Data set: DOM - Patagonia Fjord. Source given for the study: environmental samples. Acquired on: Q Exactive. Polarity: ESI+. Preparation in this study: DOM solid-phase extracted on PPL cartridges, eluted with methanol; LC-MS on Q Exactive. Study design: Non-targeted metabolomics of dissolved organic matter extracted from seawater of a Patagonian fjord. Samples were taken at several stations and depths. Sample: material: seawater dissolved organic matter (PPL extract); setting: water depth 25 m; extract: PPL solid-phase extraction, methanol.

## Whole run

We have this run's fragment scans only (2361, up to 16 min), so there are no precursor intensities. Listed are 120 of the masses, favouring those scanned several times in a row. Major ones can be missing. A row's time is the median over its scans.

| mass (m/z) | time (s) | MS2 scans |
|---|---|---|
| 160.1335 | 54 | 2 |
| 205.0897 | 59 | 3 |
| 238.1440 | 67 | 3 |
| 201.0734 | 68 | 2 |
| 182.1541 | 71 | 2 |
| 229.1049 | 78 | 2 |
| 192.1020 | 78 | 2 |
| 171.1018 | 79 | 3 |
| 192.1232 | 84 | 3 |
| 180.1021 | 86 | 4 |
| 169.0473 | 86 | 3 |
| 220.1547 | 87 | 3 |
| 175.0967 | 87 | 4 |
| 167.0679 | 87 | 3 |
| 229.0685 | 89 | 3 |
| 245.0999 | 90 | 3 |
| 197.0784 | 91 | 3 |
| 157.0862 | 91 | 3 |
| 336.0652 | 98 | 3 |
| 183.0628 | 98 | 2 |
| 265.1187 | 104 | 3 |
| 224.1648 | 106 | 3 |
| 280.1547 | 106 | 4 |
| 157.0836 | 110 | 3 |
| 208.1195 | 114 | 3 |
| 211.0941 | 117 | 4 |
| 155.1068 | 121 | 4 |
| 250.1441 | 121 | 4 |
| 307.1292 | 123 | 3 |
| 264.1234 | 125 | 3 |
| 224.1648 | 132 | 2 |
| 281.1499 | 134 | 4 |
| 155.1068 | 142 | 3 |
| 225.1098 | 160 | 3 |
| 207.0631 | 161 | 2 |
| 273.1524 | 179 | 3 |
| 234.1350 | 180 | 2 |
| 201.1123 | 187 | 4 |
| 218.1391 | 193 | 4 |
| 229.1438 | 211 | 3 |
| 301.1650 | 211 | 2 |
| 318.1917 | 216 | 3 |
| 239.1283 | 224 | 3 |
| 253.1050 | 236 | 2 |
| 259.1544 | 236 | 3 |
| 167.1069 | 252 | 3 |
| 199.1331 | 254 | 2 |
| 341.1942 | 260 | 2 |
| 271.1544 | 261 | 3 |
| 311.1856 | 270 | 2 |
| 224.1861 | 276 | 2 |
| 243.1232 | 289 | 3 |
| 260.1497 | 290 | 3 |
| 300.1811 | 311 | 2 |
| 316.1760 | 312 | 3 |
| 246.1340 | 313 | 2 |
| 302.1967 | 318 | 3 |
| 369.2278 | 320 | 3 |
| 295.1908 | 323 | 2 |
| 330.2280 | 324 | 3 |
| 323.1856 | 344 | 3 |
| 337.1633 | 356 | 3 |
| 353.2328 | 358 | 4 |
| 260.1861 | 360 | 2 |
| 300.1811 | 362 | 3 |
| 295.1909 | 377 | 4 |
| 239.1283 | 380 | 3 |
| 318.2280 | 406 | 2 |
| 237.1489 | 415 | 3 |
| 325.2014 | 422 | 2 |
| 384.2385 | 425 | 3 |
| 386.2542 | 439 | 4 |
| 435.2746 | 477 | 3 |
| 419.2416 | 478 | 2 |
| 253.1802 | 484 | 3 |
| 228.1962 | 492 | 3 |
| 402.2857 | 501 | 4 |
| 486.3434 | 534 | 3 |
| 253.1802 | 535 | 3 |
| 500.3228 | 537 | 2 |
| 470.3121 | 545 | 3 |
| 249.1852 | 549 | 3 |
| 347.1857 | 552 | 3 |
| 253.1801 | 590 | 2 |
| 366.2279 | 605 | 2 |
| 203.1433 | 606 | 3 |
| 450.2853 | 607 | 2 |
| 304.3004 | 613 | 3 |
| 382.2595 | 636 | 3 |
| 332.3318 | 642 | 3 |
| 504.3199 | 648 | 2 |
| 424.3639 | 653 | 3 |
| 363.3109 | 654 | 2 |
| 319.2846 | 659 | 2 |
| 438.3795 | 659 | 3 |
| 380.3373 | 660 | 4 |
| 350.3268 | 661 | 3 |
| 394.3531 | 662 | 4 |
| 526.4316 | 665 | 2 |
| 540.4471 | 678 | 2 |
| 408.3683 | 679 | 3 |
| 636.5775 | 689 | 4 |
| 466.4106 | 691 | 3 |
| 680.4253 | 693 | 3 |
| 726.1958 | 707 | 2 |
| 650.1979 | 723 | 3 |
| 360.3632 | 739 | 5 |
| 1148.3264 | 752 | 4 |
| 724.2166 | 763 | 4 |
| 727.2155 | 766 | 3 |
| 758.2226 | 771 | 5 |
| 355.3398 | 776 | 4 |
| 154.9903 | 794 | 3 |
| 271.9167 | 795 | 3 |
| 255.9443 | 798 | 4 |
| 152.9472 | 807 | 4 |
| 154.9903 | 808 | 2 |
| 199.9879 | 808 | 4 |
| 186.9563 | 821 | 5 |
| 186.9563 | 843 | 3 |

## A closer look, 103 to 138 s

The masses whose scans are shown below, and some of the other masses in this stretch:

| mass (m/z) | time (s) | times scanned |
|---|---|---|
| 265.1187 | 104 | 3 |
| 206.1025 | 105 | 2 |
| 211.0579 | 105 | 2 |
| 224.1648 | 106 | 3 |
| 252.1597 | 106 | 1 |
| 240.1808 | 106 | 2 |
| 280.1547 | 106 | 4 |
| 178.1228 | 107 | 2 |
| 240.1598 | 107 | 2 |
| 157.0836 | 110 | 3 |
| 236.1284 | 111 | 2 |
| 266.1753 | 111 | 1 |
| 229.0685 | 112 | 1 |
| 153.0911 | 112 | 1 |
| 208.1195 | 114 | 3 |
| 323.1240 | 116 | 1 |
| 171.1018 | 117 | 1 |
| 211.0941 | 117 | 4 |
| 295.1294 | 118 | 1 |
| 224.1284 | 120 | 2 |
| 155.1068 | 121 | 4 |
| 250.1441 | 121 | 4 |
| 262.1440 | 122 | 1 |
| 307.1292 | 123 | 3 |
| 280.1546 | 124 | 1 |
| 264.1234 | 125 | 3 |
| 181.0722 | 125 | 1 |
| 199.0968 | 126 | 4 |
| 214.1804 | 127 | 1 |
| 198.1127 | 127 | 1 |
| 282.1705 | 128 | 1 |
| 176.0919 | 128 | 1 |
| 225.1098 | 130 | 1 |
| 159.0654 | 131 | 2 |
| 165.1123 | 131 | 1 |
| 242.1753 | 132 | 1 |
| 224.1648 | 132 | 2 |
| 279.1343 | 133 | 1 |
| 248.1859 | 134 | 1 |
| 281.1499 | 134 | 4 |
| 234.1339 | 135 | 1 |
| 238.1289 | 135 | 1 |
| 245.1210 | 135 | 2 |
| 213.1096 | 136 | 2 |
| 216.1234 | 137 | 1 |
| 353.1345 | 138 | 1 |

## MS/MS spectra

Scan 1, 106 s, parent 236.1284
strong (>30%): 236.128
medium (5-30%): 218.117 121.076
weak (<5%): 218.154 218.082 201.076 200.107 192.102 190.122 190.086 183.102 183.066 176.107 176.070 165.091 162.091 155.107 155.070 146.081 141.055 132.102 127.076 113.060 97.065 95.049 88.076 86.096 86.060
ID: Ion C13H18NO3+, likely [M+H]+ of C13H17NO3; structure open.
Assigned peaks: 236.128 = C13H18NO3+ precursor; 218.117 = C13H16NO2+ (loss of H2O); 200.107 = C13H14NO+ (loss of 2 H2O); 192.102 = C11H14NO2+ (loss of C2H4O); 190.086 = C11H12NO2+ (loss of C2H6O); 183.102 = C10H15O3+ (loss of C3H3N); 176.107 = C11H14NO+ (loss of C2H4O2); 176.070 = C10H10NO2+ (loss of C3H8O); 165.091 = C10H13O2+ (loss of C3H5NO); 162.091 = C10H12NO+ (loss of C3H6O2); 155.107 = C9H15O2+ (loss of C4H3NO); 155.070 = C8H11O3+ (loss of C5H7N); 146.081 = C6H12NO3+ (loss of C7H6); 141.055 = C7H9O3+ (loss of C6H9N); 132.102 = C6H14NO2+ (loss of C7H4O); 127.076 = C7H11O2+ (loss of C6H7NO); 113.060 = C6H9O2+ (loss of C7H9NO); 97.065 = C6H9O+ (loss of C7H9NO2); 95.049 = C6H7O+ (loss of C7H11NO2); 88.076 = C4H10NO+ (loss of C9H8O2); 86.096 = C5H12N+ (loss of C8H6O3); 86.060 = C4H8NO+ (loss of C9H10O2)

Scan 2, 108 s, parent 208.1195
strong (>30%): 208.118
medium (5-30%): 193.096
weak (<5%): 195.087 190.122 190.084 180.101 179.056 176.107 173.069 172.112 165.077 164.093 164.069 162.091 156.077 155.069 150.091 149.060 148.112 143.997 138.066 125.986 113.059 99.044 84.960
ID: Best ion formula, uncertain: C9H14N5O+.
Assigned peaks: 208.118 = C9H14N5O+ precursor; 193.096 = C8H11N5O+•; 190.084 = C9H10N4O+•; 165.077 = C7H9N4O+ (loss of C2H5N); 138.066 = C6H8N3O+ (loss of C3H6N2)
Structure candidates for C9H13N5O [M+H]+, most likely first: 2-(dimethylamino)-3,7-dimethylpurin-6-one, CN(C)c1nc(=O)c2c(ncn2C)n1C, p=9%; 2-(dimethylamino)-1,9-dimethylpurin-6-one, CN(C)c1nc2c(ncn2C)c(=O)n1C, p=6%; not listed, p=85%

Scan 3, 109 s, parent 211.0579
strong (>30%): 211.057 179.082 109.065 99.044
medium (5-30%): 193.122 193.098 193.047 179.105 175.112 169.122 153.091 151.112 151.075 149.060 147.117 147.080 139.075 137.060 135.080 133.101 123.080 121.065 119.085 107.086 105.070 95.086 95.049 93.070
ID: Best ion formula, uncertain: C8H12NaO5+. This ion alone may not settle the call.

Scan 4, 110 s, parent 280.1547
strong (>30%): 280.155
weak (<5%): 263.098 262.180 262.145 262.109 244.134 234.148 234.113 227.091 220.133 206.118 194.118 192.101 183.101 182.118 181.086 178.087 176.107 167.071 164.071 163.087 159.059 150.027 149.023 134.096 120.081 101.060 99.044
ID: Ion formula C15H22NO4+; adduct and structure open.
Assigned peaks: 280.155 = C15H22NO4+ precursor; 244.134 = C15H18NO2+ (loss of 2 H2O); 234.148 = C14H20NO2+ (loss of CH2O2); 234.113 = C13H16NO3+ (loss of C2H6O); 220.133 = C13H18NO2+ (loss of C2H4O2); 206.118 = C12H16NO2+ (loss of C3H6O2); 194.118 = C11H16NO2+ (loss of C4H6O2); 182.118 = C10H16NO2+ (loss of C5H6O2); 181.086 = C10H13O3+ (loss of C5H9NO); 178.087 = C10H12NO2+ (loss of C5H10O2); 176.107 = C11H14NO+ (loss of C4H8O3); 167.071 = C9H11O3+ (loss of C6H11NO); 164.071 = C9H10NO2+ (loss of C6H12O2); 149.023 = C8H5O3+ (loss of C7H17NO); 134.096 = C9H12N+ (loss of C6H10O4); 120.081 = C8H10N+ (loss of C7H12O4); 101.060 = C5H9O2+ (loss of C10H13NO2); 99.044 = C5H7O2+ (loss of C10H15NO2)

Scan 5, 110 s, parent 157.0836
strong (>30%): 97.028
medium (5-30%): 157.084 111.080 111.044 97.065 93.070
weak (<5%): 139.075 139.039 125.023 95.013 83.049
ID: Best ion formula, uncertain: C6H14NaO3+. This ion alone may not settle the call. Some main peaks are unassigned, so the spectrum may be mixed.

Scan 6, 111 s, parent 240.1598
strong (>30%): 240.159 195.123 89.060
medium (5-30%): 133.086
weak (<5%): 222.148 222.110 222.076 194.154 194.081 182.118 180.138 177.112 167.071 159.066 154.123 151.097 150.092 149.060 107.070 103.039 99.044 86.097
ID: Ion formula C13H22NO3+; adduct and structure open. A better scan would help confirm this.

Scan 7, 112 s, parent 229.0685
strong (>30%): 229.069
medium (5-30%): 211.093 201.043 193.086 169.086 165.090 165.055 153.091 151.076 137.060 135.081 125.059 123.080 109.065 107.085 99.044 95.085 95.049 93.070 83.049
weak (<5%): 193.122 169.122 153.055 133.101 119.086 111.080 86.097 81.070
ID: By mass alone: 125.059 C7H9O2+, 99.044 C5H7O2+, 83.049 C5H7O+.

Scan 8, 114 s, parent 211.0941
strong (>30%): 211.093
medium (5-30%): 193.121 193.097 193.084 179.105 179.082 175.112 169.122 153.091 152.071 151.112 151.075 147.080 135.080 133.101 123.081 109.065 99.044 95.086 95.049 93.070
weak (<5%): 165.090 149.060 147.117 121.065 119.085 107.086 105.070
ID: Ion C9H16NaO4+, likely [M+Na]+ of C9H16O4; structure open.
Assigned peaks: 211.093 = C9H16NaO4+ precursor; 193.084 = C9H14NaO3+ (loss of H2O); 153.091 = C9H13O2+; 151.075 = C9H11O2+; 121.065 = C8H9O+; 119.085 = C9H11+; 109.065 = C7H9O+; 107.086 = C8H11+; 105.070 = C8H9+; 99.044 = C5H7O2+ (loss of C4H9NaO2); 95.086 = C7H11+ (loss of C2H5NaO4); 95.049 = C6H7O+; 93.070 = C7H9+

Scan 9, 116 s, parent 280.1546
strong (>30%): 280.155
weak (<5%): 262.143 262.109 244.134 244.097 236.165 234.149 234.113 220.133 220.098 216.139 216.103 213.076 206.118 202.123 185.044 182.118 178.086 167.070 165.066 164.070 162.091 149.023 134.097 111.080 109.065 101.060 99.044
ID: Ion formula C15H22NO4+; adduct and structure open.
Assigned peaks: 280.155 = C15H22NO4+ precursor; 244.134 = C15H18NO2+ (loss of 2 H2O); 236.165 = C14H22NO2+ (loss of CO2); 234.149 = C14H20NO2+ (loss of CH2O2); 234.113 = C13H16NO3+ (loss of C2H6O); 220.133 = C13H18NO2+ (loss of C2H4O2); 220.098 = C12H14NO3+ (loss of C3H8O); 216.139 = C14H18NO+ (loss of CH2O2 + H2O); 216.103 = C13H14NO2+; 206.118 = C12H16NO2+ (loss of C3H6O2); 202.123 = C13H16NO+ (loss of C2H6O3); 182.118 = C10H16NO2+ (loss of C5H6O2); 178.086 = C10H12NO2+ (loss of C5H10O2); 167.070 = C9H11O3+ (loss of C6H11NO); 164.070 = C9H10NO2+ (loss of C6H12O2); 162.091 = C10H12NO+ (loss of C5H10O3); 149.023 = C8H5O3+ (loss of C7H17NO); 134.097 = C9H12N+ (loss of C6H10O4); 111.080 = C7H11O+ (loss of C8H11NO3); 109.065 = C7H9O+ (loss of C8H13NO3); 101.060 = C5H9O2+ (loss of C10H13NO2); 99.044 = C5H7O2+ (loss of C10H15NO2)

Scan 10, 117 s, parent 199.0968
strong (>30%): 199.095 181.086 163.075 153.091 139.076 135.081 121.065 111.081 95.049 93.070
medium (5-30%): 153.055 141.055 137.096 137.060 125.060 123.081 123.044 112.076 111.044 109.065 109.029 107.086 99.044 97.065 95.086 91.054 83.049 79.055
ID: Ion C10H15O4+, likely [M+H]+ of C10H14O4; structure open.
Assigned peaks: 199.095 = C10H15O4+ precursor; 181.086 = C10H13O3+ (loss of H2O); 163.075 = C10H11O2+ (loss of 2 H2O); 153.091 = C9H13O2+ (loss of CH2O2); 153.055 = C8H9O3+ (loss of C2H6O); 141.055 = C7H9O3+ (loss of C3H6O); 139.076 = C8H11O2+ (loss of C2H4O2); 137.096 = C9H13O+ (loss of CH2O3); 137.060 = C8H9O2+ (loss of C2H6O2); 125.060 = C7H9O2+ (loss of C3H6O2); 123.044 = C7H7O2+ (loss of C3H8O2); 121.065 = C8H9O+ (loss of C2H6O3); 111.081 = C7H11O+ (loss of C3H4O3); 111.044 = C6H7O2+ (loss of C4H8O2); 109.065 = C7H9O+ (loss of C3H6O3); 109.029 = C6H5O2+ (loss of C4H10O2); 107.086 = C8H11+ (loss of C2H4O4); 99.044 = C5H7O2+ (loss of C5H8O2); 97.065 = C6H9O+ (loss of C4H6O3); 95.086 = C7H11+ (loss of C3H4O4); 95.049 = C6H7O+ (loss of C4H8O3); 93.070 = C7H9+ (loss of C3H6O4); 91.054 = C7H7+ (loss of C3H8O4); 83.049 = C5H7O+ (loss of C5H8O3); 79.055 = C6H7+ (loss of C4H8O4)

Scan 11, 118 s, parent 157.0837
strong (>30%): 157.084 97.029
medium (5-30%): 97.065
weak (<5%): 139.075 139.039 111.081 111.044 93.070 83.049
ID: Best ion formula, uncertain: C6H14NaO3+. This ion alone may not settle the call.

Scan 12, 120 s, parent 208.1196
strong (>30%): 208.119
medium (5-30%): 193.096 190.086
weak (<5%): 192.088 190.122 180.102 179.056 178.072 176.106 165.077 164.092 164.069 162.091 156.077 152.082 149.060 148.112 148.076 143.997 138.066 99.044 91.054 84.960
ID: Best ion formula, uncertain: C9H14N5O+.
Assigned peaks: 208.119 = C9H14N5O+ precursor; 193.096 = C8H11N5O+•; 190.086 = C9H10N4O+•; 165.077 = C7H9N4O+ (loss of C2H5N); 152.082 = C7H10N3O+ (loss of C2H4N2); 138.066 = C6H8N3O+ (loss of C3H6N2)
Structure candidates for C9H13N5O [M+H]+, most likely first: 2-(dimethylamino)-3,7-dimethylpurin-6-one, CN(C)c1nc(=O)c2c(ncn2C)n1C, p=10%; 2-(dimethylamino)-1,9-dimethylpurin-6-one, CN(C)c1nc2c(ncn2C)c(=O)n1C, p=6%; not listed, p=84%

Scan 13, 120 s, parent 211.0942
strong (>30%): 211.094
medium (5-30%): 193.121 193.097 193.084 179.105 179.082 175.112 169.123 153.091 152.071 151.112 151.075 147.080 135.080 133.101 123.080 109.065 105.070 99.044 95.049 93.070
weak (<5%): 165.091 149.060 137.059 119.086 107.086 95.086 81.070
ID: Best ion formula, uncertain: C9H16NaO4+. A better scan would help confirm this.
Assigned peaks: 211.094 = C9H16NaO4+ precursor; 193.084 = C9H14NaO3+ (loss of H2O); 153.091 = C9H13O2+; 151.075 = C9H11O2+; 137.059 = C8H9O2+; 119.086 = C9H11+; 109.065 = C7H9O+; 107.086 = C8H11+; 105.070 = C8H9+; 99.044 = C5H7O2+ (loss of C4H9NaO2); 95.086 = C7H11+ (loss of C2H5NaO4); 95.049 = C6H7O+; 93.070 = C7H9+; 81.070 = C6H9+ (loss of C3H7NaO4)

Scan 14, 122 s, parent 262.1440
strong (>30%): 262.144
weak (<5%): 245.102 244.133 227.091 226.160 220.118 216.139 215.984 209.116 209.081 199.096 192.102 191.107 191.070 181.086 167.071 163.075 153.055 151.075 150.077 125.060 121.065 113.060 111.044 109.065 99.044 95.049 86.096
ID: Ion C15H20NO3+, likely [M+H]+ of C15H19NO3; structure open.
Assigned peaks: 262.144 = C15H20NO3+ precursor; 244.133 = C15H18NO2+ (loss of H2O); 216.139 = C14H18NO+ (loss of CH2O2); 192.102 = C11H14NO2+ (loss of C4H6O); 191.107 = C12H15O2+ (loss of C3H5NO); 191.070 = C11H11O3+ (loss of C4H9N); 181.086 = C10H13O3+ (loss of C5H7N); 167.071 = C9H11O3+ (loss of C6H9N); 163.075 = C10H11O2+ (loss of C5H9NO); 153.055 = C8H9O3+ (loss of C7H11N); 151.075 = C9H11O2+ (loss of C6H9NO); 125.060 = C7H9O2+ (loss of C8H11NO); 121.065 = C8H9O+ (loss of C7H11NO2); 113.060 = C6H9O2+ (loss of C9H11NO); 111.044 = C6H7O2+ (loss of C9H13NO); 109.065 = C7H9O+ (loss of C8H11NO2); 99.044 = C5H7O2+ (loss of C10H13NO); 95.049 = C6H7O+ (loss of C9H13NO2); 86.096 = C5H12N+ (loss of C10H8O3)

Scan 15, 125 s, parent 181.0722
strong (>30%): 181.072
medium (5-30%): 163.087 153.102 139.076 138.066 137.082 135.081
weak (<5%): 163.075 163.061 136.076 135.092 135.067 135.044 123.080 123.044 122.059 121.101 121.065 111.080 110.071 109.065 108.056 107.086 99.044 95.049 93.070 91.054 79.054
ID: Best ion formula, uncertain: C7H9N4O2+.

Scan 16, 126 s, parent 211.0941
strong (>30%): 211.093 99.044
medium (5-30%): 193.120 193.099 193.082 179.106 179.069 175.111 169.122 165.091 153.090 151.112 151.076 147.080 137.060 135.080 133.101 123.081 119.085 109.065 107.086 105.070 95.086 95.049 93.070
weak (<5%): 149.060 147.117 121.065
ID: Best ion formula, uncertain: C9H16NaO4+.
Assigned peaks: 211.093 = C9H16NaO4+ precursor; 179.069 = C8H12NaO3+ (loss of CH4O); 153.090 = C9H13O2+; 151.076 = C9H11O2+; 137.060 = C8H9O2+; 121.065 = C8H9O+; 119.085 = C9H11+; 109.065 = C7H9O+; 107.086 = C8H11+; 105.070 = C8H9+; 99.044 = C5H7O2+ (loss of C4H9NaO2); 95.086 = C7H11+ (loss of C2H5NaO4); 95.049 = C6H7O+; 93.070 = C7H9+

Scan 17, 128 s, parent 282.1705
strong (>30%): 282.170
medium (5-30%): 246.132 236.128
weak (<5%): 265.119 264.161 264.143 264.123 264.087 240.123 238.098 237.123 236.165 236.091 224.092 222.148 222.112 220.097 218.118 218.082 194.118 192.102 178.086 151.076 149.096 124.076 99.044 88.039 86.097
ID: Ion C15H24NO4+, likely [M+H]+ of C15H23NO4; structure open.
Assigned peaks: 282.170 = C15H24NO4+ precursor; 240.123 = C12H18NO4+ (loss of C3H6); 236.165 = C14H22NO2+ (loss of CH2O2); 236.128 = C13H18NO3+ (loss of C2H6O); 224.092 = C11H14NO4+ (loss of C4H10); 222.148 = C13H20NO2+ (loss of C2H4O2); 222.112 = C12H16NO3+ (loss of C3H8O); 220.097 = C12H14NO3+; 218.118 = C13H16NO2+; 194.118 = C11H16NO2+ (loss of C4H8O2); 192.102 = C11H14NO2+ (loss of C4H10O2); 178.086 = C10H12NO2+ (loss of C5H12O2); 151.076 = C9H11O2+ (loss of C6H13NO2); 124.076 = C7H10NO+ (loss of C8H14O3); 99.044 = C5H7O2+ (loss of C10H17NO2); 88.039 = C3H6NO2+ (loss of C12H18O2); 86.097 = C5H12N+ (loss of C10H12O4)

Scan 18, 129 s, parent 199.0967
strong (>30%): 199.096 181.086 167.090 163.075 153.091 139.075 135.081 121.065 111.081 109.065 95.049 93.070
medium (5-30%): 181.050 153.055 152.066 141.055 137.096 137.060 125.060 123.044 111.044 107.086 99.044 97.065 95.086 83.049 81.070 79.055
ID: Ion C10H15O4+, likely [M+H]+ of C10H14O4; structure open.
Assigned peaks: 199.096 = C10H15O4+ precursor; 181.086 = C10H13O3+ (loss of H2O); 163.075 = C10H11O2+ (loss of 2 H2O); 153.091 = C9H13O2+ (loss of CH2O2); 153.055 = C8H9O3+ (loss of C2H6O); 141.055 = C7H9O3+ (loss of C3H6O); 139.075 = C8H11O2+ (loss of C2H4O2); 137.096 = C9H13O+ (loss of CH2O3); 137.060 = C8H9O2+ (loss of C2H6O2); 125.060 = C7H9O2+ (loss of C3H6O2); 123.044 = C7H7O2+ (loss of C3H8O2); 121.065 = C8H9O+ (loss of C2H6O3); 111.081 = C7H11O+ (loss of C3H4O3); 111.044 = C6H7O2+ (loss of C4H8O2); 109.065 = C7H9O+ (loss of C3H6O3); 107.086 = C8H11+ (loss of C2H4O4); 99.044 = C5H7O2+ (loss of C5H8O2); 97.065 = C6H9O+ (loss of C4H6O3); 95.086 = C7H11+ (loss of C3H4O4); 95.049 = C6H7O+ (loss of C4H8O3); 93.070 = C7H9+ (loss of C3H6O4); 83.049 = C5H7O+ (loss of C5H8O3); 81.070 = C6H9+ (loss of C4H6O4); 79.055 = C6H7+ (loss of C4H8O4)

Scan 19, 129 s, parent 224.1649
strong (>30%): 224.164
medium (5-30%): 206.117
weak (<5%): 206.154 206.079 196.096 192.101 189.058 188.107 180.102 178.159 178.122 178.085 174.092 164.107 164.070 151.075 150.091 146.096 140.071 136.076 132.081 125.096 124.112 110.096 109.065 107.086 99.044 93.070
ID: Best ion formula, uncertain: C13H22NO2+.

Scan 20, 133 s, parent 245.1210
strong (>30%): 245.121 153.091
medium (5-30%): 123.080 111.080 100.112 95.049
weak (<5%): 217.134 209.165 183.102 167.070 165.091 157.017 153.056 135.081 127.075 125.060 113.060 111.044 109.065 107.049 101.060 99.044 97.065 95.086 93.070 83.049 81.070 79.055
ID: By mass alone: 153.091 C9H13O2+, 127.075 C7H11O2+, 125.060 C7H9O2+, 113.060 C6H9O2+, 111.080 C7H11O+, 99.044 C5H7O2+, 97.065 C6H9O+, 95.086 C7H11+, 95.049 C6H7O+, 93.070 C7H9+, 83.049 C5H7O+.

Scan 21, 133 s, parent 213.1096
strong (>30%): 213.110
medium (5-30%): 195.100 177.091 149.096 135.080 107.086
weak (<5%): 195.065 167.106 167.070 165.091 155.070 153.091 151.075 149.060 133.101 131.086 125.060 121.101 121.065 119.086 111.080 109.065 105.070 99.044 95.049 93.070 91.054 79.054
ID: Neutral losses: H2O to 195.100. By mass alone: 155.070 C8H11O3+.

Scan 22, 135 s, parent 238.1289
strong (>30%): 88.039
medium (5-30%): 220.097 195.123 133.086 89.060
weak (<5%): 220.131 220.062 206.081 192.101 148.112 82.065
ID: Likely 2-[2-[2-(2-hydroxyethoxy)ethoxy]ethoxy]ethyl carbamate, NC(=O)OCCOCCOCCOCCO (C9H19NO6, [M+H]+).
Assigned peaks: 195.123 = C8H19O5+ (loss of HNCO); 89.060 = C4H9O2+ (loss of C5H11NO4); 88.039 = C3H6NO2+ (loss of C6H14O4)
Structure candidates for C9H19NO6 [M+H]+, most likely first: 2-[2-[2-(2-hydroxyethoxy)ethoxy]ethoxy]ethyl carbamate, NC(=O)OCCOCCOCCOCCO, p=74%; not listed, p=26%

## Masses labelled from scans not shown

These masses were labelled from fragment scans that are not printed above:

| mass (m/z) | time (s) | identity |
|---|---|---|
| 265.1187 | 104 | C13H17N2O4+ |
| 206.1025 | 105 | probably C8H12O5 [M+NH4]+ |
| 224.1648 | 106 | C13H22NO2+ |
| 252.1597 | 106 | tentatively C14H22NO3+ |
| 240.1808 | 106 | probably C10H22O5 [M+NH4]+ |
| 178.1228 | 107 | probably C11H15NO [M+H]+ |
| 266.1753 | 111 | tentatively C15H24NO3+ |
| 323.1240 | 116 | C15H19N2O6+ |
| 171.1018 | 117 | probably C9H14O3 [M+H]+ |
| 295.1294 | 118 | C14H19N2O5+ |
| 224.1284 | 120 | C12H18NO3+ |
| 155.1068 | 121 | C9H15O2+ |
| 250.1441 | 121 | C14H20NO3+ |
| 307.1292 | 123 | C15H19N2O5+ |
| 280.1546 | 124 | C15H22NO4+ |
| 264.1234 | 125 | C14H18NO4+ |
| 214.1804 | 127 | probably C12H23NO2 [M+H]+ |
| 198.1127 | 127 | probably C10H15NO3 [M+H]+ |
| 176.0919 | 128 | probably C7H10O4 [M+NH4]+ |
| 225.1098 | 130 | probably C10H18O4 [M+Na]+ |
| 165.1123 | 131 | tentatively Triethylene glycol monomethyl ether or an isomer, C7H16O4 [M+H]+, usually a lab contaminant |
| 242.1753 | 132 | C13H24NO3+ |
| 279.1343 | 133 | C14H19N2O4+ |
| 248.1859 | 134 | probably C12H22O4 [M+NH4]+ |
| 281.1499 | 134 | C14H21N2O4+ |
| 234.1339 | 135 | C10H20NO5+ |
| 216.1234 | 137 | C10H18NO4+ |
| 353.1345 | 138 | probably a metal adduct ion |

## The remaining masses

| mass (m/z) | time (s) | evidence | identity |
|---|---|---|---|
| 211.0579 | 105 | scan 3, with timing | probably [M+Na]+ of the molecule that gives 206.1025 (C8H12O5) |
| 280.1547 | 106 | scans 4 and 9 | C15H22NO4+ |
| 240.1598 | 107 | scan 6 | probably C13H22NO3+ |
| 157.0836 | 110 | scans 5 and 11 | tentatively C6H14NaO3+ (the spectrum may be mixed) |
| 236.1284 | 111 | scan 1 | probably C13H17NO3 [M+H]+ |
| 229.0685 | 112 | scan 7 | not assigned |
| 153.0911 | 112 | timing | probably [M+H-2H2O]+ of the molecule that gives 211.0941 (C9H16O4) |
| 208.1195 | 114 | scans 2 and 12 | tentatively C9H14N5O+ |
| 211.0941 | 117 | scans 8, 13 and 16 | probably C9H16O4 [M+Na]+ |
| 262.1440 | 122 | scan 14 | probably C15H19NO3 [M+H]+ |
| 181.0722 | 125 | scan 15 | tentatively C7H9N4O2+ |
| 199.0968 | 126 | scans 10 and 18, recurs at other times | probably C10H14O4 [M+H]+ (perhaps background, or a peak's tail) |
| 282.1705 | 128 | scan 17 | probably C15H23NO4 [M+H]+ |
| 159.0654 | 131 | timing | probably [M+H]+ of the molecule that gives 176.0919 (C7H10O4) |
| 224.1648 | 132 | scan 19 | tentatively C13H22NO2+ |
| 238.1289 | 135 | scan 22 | likely 2-[2-[2-(2-hydroxyethoxy)ethoxy]ethoxy]ethyl carbamate, C9H19NO6 [M+H]+, usually a lab contaminant |
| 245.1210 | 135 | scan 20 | not assigned |
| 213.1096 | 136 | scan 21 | not assigned |

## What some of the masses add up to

- At 105 s, 2 masses probably come from one molecule, C8H12O5: 206.1025 [M+NH4]+ and 211.0579 [M+Na]+.
- At 117 s, 2 masses probably come from one molecule, C9H16O4: 211.0941 [M+Na]+ and 153.0911 [M+H-2H2O]+.
- At 128 s, 2 masses probably come from one molecule, C7H10O4: 176.0919 [M+NH4]+ and 159.0654 [M+H]+.